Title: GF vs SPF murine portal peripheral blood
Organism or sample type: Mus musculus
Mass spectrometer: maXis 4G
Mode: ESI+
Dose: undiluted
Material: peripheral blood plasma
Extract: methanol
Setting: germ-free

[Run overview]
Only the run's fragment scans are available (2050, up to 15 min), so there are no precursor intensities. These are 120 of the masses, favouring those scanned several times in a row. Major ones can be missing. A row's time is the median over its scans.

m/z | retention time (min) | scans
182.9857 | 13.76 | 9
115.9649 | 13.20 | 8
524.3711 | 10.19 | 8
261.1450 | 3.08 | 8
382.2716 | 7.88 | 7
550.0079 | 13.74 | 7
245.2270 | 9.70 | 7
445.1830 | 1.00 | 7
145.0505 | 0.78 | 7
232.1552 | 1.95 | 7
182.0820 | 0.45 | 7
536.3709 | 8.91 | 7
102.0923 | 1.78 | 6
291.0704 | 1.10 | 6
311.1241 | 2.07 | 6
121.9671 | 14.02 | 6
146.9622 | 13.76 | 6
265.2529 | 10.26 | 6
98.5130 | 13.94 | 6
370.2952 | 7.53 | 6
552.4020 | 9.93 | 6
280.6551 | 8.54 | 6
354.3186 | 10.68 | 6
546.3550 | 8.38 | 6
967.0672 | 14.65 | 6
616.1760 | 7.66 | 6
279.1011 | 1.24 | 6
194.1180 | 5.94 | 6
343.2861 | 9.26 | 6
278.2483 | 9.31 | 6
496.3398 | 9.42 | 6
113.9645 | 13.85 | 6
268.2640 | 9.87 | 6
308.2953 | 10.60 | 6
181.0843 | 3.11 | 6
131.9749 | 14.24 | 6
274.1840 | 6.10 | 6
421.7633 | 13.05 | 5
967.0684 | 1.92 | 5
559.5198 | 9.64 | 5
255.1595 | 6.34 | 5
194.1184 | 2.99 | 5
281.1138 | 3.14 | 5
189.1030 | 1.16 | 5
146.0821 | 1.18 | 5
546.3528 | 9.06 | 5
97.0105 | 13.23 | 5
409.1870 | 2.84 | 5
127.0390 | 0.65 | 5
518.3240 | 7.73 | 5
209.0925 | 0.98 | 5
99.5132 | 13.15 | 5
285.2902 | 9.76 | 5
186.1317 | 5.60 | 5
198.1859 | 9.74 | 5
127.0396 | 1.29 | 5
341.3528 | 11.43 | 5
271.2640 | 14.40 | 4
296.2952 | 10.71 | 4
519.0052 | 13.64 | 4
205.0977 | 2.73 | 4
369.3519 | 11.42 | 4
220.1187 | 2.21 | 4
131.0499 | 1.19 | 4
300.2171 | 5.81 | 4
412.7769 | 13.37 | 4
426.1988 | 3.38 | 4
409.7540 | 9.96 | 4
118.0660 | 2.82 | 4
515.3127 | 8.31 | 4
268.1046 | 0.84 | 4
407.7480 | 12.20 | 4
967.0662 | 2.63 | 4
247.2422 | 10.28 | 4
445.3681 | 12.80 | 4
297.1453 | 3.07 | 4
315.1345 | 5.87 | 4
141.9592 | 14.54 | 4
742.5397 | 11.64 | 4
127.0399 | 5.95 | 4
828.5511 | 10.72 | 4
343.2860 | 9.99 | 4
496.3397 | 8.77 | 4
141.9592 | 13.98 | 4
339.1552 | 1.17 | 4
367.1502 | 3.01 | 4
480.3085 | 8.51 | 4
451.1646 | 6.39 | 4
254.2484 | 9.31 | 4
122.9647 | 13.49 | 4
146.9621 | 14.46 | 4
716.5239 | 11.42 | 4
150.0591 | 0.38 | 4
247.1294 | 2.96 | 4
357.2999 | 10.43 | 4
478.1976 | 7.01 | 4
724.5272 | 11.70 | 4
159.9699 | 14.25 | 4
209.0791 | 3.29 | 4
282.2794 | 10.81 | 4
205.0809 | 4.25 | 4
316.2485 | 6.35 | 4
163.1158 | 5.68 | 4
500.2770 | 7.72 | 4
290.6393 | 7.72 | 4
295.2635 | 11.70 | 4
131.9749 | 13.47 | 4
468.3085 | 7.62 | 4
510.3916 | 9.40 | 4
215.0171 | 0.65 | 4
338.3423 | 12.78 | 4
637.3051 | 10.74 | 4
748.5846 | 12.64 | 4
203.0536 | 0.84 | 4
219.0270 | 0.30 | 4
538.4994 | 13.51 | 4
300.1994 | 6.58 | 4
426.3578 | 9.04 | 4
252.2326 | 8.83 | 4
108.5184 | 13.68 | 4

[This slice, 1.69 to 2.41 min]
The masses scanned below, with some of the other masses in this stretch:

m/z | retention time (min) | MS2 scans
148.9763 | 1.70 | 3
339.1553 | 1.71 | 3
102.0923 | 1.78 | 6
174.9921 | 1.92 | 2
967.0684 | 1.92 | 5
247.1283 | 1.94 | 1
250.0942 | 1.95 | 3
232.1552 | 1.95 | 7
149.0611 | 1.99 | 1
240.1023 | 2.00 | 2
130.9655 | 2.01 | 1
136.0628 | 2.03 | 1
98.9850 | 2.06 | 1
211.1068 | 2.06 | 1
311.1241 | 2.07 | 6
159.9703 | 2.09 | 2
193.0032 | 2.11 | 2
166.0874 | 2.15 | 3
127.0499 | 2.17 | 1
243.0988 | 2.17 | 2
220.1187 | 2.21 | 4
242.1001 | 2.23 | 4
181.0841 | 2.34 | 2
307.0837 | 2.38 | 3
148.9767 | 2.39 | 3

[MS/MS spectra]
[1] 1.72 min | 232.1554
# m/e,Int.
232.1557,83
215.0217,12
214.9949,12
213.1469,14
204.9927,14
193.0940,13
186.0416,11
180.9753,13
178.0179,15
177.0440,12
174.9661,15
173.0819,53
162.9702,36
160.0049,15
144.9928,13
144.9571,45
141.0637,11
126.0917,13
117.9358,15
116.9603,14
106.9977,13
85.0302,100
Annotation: Best ion formula, uncertain: C11H22NO4+. This scan alone may not settle the call. Some main peaks are unassigned, so the spectrum may be mixed.

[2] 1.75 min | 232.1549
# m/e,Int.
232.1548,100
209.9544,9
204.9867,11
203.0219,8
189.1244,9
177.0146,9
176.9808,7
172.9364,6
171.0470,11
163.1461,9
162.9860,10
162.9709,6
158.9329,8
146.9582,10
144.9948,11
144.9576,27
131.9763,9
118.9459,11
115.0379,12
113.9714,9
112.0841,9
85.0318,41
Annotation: Best ion formula, uncertain: C11H22NO4+. This scan alone may not settle the call.

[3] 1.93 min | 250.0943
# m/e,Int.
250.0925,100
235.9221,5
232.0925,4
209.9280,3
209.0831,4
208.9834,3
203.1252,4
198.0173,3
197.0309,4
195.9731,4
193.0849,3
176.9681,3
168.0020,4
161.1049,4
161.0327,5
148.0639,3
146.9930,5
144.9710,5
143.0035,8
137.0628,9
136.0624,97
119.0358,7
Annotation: Small ions: 136.0624 C5H6N5+, 119.0358 C5H3N4+. Commonly read as 136.0624 (protonated adenine), though other structures fit.

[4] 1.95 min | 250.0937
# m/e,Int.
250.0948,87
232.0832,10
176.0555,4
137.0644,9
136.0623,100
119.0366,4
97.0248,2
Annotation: Unknown.

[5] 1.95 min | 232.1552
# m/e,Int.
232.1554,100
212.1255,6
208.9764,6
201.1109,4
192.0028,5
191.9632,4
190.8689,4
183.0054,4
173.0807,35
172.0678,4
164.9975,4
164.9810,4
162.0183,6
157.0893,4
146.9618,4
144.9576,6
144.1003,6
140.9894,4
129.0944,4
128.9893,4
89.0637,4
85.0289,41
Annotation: Best ion formula, uncertain: C11H22NO4+.

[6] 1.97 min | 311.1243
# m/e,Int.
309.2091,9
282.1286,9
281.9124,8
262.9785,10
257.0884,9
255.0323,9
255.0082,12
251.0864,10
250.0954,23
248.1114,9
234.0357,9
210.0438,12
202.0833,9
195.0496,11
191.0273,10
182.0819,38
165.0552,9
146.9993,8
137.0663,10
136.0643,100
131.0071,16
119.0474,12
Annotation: [M+H]+ of C14H18N2O6; a weak lead is Glutamyltyrosine, NC(CCC(=O)NC(Cc1ccc(O)cc1)C(=O)O)C(=O)O or something close to it. This scan alone may not settle the call. Estimated probability 0.67.
Structure candidates for C14H18N2O6 [M+H]+, most likely first: 0.32 Glutamyltyrosine, NC(CCC(=O)NC(Cc1ccc(O)cc1)C(=O)O)C(=O)O | 0.08 alpha-Glutamyl-Tyrosine, NC(CCC(=O)O)C(=O)NC(Cc1ccc(O)cc1)C(=O)O | 0.60 other
Fragment ions: m/z 136.0643 C7H8N2O+• | m/z 165.0552 C9H9O3+ | m/z 182.0819 C9H12NO3+ | m/z 250.0954 C12H14N2O4+•

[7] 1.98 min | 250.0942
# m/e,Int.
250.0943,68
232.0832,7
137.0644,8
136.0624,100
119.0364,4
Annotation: Ion formula C10H12N5O3+; adduct and structure open. Estimated probability 1.00.
Fragment ions: m/z 119.0364 C5H3N4+ | m/z 136.0624 C5H6N5+ | m/z 232.0832 C10H10N5O2+ (H2O lost) | m/z 250.0943 C10H12N5O3+ precursor

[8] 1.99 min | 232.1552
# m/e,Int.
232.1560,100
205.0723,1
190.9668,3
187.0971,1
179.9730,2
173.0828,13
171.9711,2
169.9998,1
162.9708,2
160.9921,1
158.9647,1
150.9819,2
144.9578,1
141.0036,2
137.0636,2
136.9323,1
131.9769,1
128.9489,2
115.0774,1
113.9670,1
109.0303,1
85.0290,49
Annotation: Ion formula C11H22NO4+; adduct and structure open. This scan alone may not settle the call. Estimated probability 0.98.
Fragment ions: m/z 85.0290 C4H5O2+ | m/z 232.1560 C11H22NO4+ precursor

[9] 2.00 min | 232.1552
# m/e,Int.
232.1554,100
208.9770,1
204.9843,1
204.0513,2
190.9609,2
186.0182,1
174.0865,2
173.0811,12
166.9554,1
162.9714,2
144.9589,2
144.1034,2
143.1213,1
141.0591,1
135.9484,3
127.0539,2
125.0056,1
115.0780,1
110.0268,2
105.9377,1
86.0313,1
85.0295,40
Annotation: Lipid: CAR 4:0 (C11H21NO4, [M+H]+).
Fragment ions: m/z 85.0295 C4H5O2+ | m/z 144.1034 C7H14NO2+ (C4H8O2 lost) | m/z 173.0811 C8H13O4+ (C3H9N lost) | m/z 232.1554 C11H22NO4+ precursor

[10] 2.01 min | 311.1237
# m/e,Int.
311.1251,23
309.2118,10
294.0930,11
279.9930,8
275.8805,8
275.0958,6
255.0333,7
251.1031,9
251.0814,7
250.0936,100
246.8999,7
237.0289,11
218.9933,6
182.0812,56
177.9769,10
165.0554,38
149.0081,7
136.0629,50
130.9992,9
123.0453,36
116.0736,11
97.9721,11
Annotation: Best ion formula, uncertain: C14H19N2O6+.

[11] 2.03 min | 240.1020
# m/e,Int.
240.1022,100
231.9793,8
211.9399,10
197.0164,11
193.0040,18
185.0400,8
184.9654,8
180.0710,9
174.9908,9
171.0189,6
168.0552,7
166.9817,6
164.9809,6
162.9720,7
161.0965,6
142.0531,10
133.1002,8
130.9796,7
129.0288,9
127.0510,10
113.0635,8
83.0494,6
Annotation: Unknown.

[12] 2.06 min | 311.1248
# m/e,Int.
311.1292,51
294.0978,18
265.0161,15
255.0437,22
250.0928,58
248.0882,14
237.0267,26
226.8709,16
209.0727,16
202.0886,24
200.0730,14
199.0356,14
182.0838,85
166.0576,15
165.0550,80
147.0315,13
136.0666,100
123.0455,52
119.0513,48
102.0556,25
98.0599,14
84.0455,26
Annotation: Mass differences fit C5H7NO3 to 182.0838. Small ions: 102.0556 C4H8NO2+, 84.0455 C4H6NO+. Commonly read as 84.0455 (glutamate or glutamine fragment), though other structures fit.

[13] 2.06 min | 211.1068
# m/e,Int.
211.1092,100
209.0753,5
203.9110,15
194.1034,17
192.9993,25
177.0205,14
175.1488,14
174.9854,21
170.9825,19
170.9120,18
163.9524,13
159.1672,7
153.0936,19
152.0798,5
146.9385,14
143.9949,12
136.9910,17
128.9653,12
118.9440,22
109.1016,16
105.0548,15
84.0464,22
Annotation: Small ions: 109.1016 C8H13+, 105.0548 C4H9O3+.

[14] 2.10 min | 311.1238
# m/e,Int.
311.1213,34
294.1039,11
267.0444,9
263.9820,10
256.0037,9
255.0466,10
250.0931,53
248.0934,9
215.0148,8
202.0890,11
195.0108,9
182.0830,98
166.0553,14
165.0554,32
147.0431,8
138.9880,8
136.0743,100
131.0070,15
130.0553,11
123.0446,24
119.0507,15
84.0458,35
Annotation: [M+H]+ of C14H18N2O6; probably Glutamyltyrosine, NC(CCC(=O)NC(Cc1ccc(O)cc1)C(=O)O)C(=O)O or a near isomer. This scan alone may not settle the call. Estimated probability 0.71.
Structure candidates for C14H18N2O6 [M+H]+, most likely first: 0.30 Glutamyltyrosine, NC(CCC(=O)NC(Cc1ccc(O)cc1)C(=O)O)C(=O)O | 0.07 alpha-Glutamyl-Tyrosine, NC(CCC(=O)O)C(=O)NC(Cc1ccc(O)cc1)C(=O)O | 0.06 tyrosylglutamic acid, NC(Cc1ccc(O)cc1)C(=O)NC(CCC(=O)O)C(=O)O | 0.04 NC(CCC(=O)NC(Cc1cccc(O)c1)C(=O)O)C(=O)O (in silico) | 0.53 other
Fragment ions: m/z 84.0458 C4H6NO+ | m/z 119.0507 C8H7O+ | m/z 123.0446 C7H7O2+ | m/z 165.0554 C9H9O3+ | m/z 182.0830 C9H12NO3+ | m/z 248.0934 C13H14NO4+ (CH5NO2 lost)

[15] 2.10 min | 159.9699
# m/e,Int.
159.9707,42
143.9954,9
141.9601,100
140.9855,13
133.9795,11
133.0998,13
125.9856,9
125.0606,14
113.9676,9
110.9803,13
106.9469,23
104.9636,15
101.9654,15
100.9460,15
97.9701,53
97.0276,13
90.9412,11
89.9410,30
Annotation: Best ion formula, uncertain: C4H2NO4S+.

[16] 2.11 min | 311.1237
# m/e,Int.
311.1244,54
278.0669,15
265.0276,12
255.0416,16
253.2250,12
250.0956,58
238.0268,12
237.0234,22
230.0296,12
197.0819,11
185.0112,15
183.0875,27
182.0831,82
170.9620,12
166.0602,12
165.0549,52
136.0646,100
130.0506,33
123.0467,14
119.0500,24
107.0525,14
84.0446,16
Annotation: [M+H]+ of C14H18N2O6; a weak lead is Glutamyltyrosine, NC(CCC(=O)NC(Cc1ccc(O)cc1)C(=O)O)C(=O)O or something close to it. Estimated probability 0.56. Likely class: Carboxylic acids and derivatives.
Structure candidates for C14H18N2O6 [M+H]+, most likely first: 0.24 Glutamyltyrosine, NC(CCC(=O)NC(Cc1ccc(O)cc1)C(=O)O)C(=O)O | 0.04 alpha-Glutamyl-Tyrosine, NC(CCC(=O)O)C(=O)NC(Cc1ccc(O)cc1)C(=O)O | 0.72 other
Fragment ions: m/z 84.0446 C4H6NO+ | m/z 119.0500 C8H7O+ | m/z 130.0506 C5H8NO3+ | m/z 136.0646 C7H8N2O+• | m/z 165.0549 C9H9O3+ | m/z 182.0831 C9H12NO3+ | m/z 197.0819 C10H13O4+ | m/z 250.0956 C12H14N2O4+• | m/z 311.1244 C14H19N2O6+ precursor

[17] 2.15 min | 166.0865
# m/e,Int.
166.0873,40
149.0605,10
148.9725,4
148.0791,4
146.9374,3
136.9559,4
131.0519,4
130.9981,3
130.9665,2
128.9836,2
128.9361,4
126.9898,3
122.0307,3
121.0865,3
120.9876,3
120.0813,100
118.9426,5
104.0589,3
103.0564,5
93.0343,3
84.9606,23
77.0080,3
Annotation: Likely Phenylalanine, NC(Cc1ccccc1)C(=O)O (C9H11NO2, [M+H]+). This scan alone may not settle the call. Estimated probability 0.74.
Structure candidates for C9H11NO2 [M+H]+, most likely first: 0.74 Phenylalanine, NC(Cc1ccccc1)C(=O)O | 0.26 other
Fragment ions: m/z 120.0813 C8H10N+ phenylalanine immonium | m/z 149.0605 C9H9O2+ (NH3 lost) | m/z 166.0873 C9H12NO2+ precursor

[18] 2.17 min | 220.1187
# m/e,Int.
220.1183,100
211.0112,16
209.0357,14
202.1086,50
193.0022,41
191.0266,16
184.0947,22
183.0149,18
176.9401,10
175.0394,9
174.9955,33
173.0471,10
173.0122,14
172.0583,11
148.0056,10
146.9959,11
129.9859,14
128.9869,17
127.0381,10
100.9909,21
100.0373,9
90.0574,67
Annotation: Ion formula C9H18NO5+; adduct and structure open. This scan alone may not settle the call. Some main peaks are unassigned, so the spectrum may be mixed.

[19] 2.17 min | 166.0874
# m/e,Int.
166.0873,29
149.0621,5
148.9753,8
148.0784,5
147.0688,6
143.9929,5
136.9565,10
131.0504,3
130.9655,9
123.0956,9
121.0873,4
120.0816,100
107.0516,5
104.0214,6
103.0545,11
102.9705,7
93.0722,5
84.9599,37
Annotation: Mass differences fit CH2O2 to 120.0816. Small ions: 120.0816 C8H10N+, 103.0545 C8H7+. Commonly read as 120.0816 (phenylalanine immonium), though other structures fit.

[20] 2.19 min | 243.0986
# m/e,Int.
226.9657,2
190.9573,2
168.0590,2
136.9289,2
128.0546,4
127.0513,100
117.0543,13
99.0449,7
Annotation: Small ions: 127.0513 C5H7N2O2+, 99.0449 C5H7O2+. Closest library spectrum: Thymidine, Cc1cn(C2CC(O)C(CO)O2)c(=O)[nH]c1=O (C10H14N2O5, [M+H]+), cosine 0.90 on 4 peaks; too weak to name it.

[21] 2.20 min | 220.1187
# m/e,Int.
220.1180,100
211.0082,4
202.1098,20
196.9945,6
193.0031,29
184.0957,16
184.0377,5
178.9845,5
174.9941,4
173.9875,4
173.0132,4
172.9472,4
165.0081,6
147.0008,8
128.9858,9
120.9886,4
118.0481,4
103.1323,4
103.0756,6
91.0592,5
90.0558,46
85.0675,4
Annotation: Ion formula C9H18NO5+; adduct and structure open.

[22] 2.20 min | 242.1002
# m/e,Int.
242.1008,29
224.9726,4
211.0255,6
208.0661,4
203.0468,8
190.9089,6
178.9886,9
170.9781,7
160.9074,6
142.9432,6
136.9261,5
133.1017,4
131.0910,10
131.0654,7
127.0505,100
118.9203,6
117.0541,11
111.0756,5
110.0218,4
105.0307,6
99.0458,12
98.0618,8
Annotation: Ion formula C9H17NNaO5+; adduct and structure open. Another ion of the same compound would help confirm this.

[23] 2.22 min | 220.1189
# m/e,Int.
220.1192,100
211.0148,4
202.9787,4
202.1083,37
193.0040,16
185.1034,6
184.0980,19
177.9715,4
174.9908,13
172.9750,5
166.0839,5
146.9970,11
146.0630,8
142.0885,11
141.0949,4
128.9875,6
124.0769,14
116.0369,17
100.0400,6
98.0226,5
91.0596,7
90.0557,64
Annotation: Ion formula C9H18NO5+; adduct and structure open. This scan alone may not settle the call. Estimated probability 0.94.
Fragment ions: m/z 90.0557 C3H8NO2+ | m/z 100.0400 C4H6NO2+ | m/z 124.0769 C7H10NO+ | m/z 184.0980 C9H14NO3+ (2 H2O lost) | m/z 202.1083 C9H16NO4+ (H2O lost) | m/z 220.1192 C9H18NO5+ precursor

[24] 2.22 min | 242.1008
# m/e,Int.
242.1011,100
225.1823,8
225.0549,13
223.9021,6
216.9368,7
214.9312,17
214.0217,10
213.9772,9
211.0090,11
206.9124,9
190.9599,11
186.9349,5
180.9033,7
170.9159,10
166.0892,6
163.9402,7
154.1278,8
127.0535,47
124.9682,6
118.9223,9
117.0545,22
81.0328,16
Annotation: Best ion formula, uncertain: C9H17NNaO5+. Another ion of the same compound would help confirm this.

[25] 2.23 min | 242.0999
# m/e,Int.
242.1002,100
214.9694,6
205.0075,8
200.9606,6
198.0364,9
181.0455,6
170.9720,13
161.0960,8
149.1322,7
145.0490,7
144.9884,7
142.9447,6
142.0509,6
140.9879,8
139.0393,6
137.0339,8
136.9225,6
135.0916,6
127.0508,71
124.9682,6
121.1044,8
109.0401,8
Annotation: Ion formula C9H17NNaO5+; adduct and structure open. Another ion of the same compound would help confirm this.

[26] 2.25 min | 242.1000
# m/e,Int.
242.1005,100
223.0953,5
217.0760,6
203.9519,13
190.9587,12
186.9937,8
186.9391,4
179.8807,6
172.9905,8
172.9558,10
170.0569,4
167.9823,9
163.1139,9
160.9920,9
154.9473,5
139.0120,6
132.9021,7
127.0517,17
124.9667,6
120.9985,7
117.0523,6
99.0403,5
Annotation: Ion formula C9H17NNaO5+; adduct and structure open. Another ion of the same compound would help confirm this.

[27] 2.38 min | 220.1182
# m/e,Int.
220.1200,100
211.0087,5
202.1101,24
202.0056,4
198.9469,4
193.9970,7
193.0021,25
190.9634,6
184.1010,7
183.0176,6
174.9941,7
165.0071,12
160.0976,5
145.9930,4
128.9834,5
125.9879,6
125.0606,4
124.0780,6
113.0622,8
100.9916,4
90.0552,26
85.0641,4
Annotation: Tentatively pantothenic acid, CC(C)(CO)C(O)C(=O)NCCC(=O)O (C9H17NO5, [M+H]+).

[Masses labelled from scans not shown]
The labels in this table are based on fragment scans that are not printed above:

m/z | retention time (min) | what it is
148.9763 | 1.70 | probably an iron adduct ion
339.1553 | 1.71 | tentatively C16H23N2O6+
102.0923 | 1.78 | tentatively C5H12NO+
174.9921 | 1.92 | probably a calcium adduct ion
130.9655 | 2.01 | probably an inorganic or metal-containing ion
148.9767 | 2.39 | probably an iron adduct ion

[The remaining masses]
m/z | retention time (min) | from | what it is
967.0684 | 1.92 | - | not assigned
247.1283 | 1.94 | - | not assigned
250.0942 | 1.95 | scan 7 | C10H12N5O3+
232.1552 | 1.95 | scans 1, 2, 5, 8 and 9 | CAR 4:0, C11H21NO4 [M+H]+
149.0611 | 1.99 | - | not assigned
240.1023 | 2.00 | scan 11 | not assigned
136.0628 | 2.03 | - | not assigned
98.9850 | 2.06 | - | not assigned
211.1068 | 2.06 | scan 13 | not assigned
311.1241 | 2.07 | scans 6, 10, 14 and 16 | likely Glutamyltyrosine or an isomer, C14H18N2O6 [M+H]+
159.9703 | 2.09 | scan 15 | tentatively C4H2NO4S+
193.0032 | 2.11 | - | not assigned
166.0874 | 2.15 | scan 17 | likely Phenylalanine, C9H11NO2 [M+H]+
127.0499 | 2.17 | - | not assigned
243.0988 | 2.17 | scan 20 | not assigned
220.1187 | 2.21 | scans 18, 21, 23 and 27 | tentatively pantothenic acid, C9H17NO5 [M+H]+
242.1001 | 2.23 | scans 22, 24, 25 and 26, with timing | probably [M+Na]+ of the molecule that gives 220.1187 (tentatively pantothenic acid)
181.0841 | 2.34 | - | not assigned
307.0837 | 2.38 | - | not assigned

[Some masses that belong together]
- At 2.21 min, 2 masses probably come from one molecule, tentatively pantothenic acid (C9H17NO5): 220.1187 [M+H]+ and 242.1001 [M+Na]+.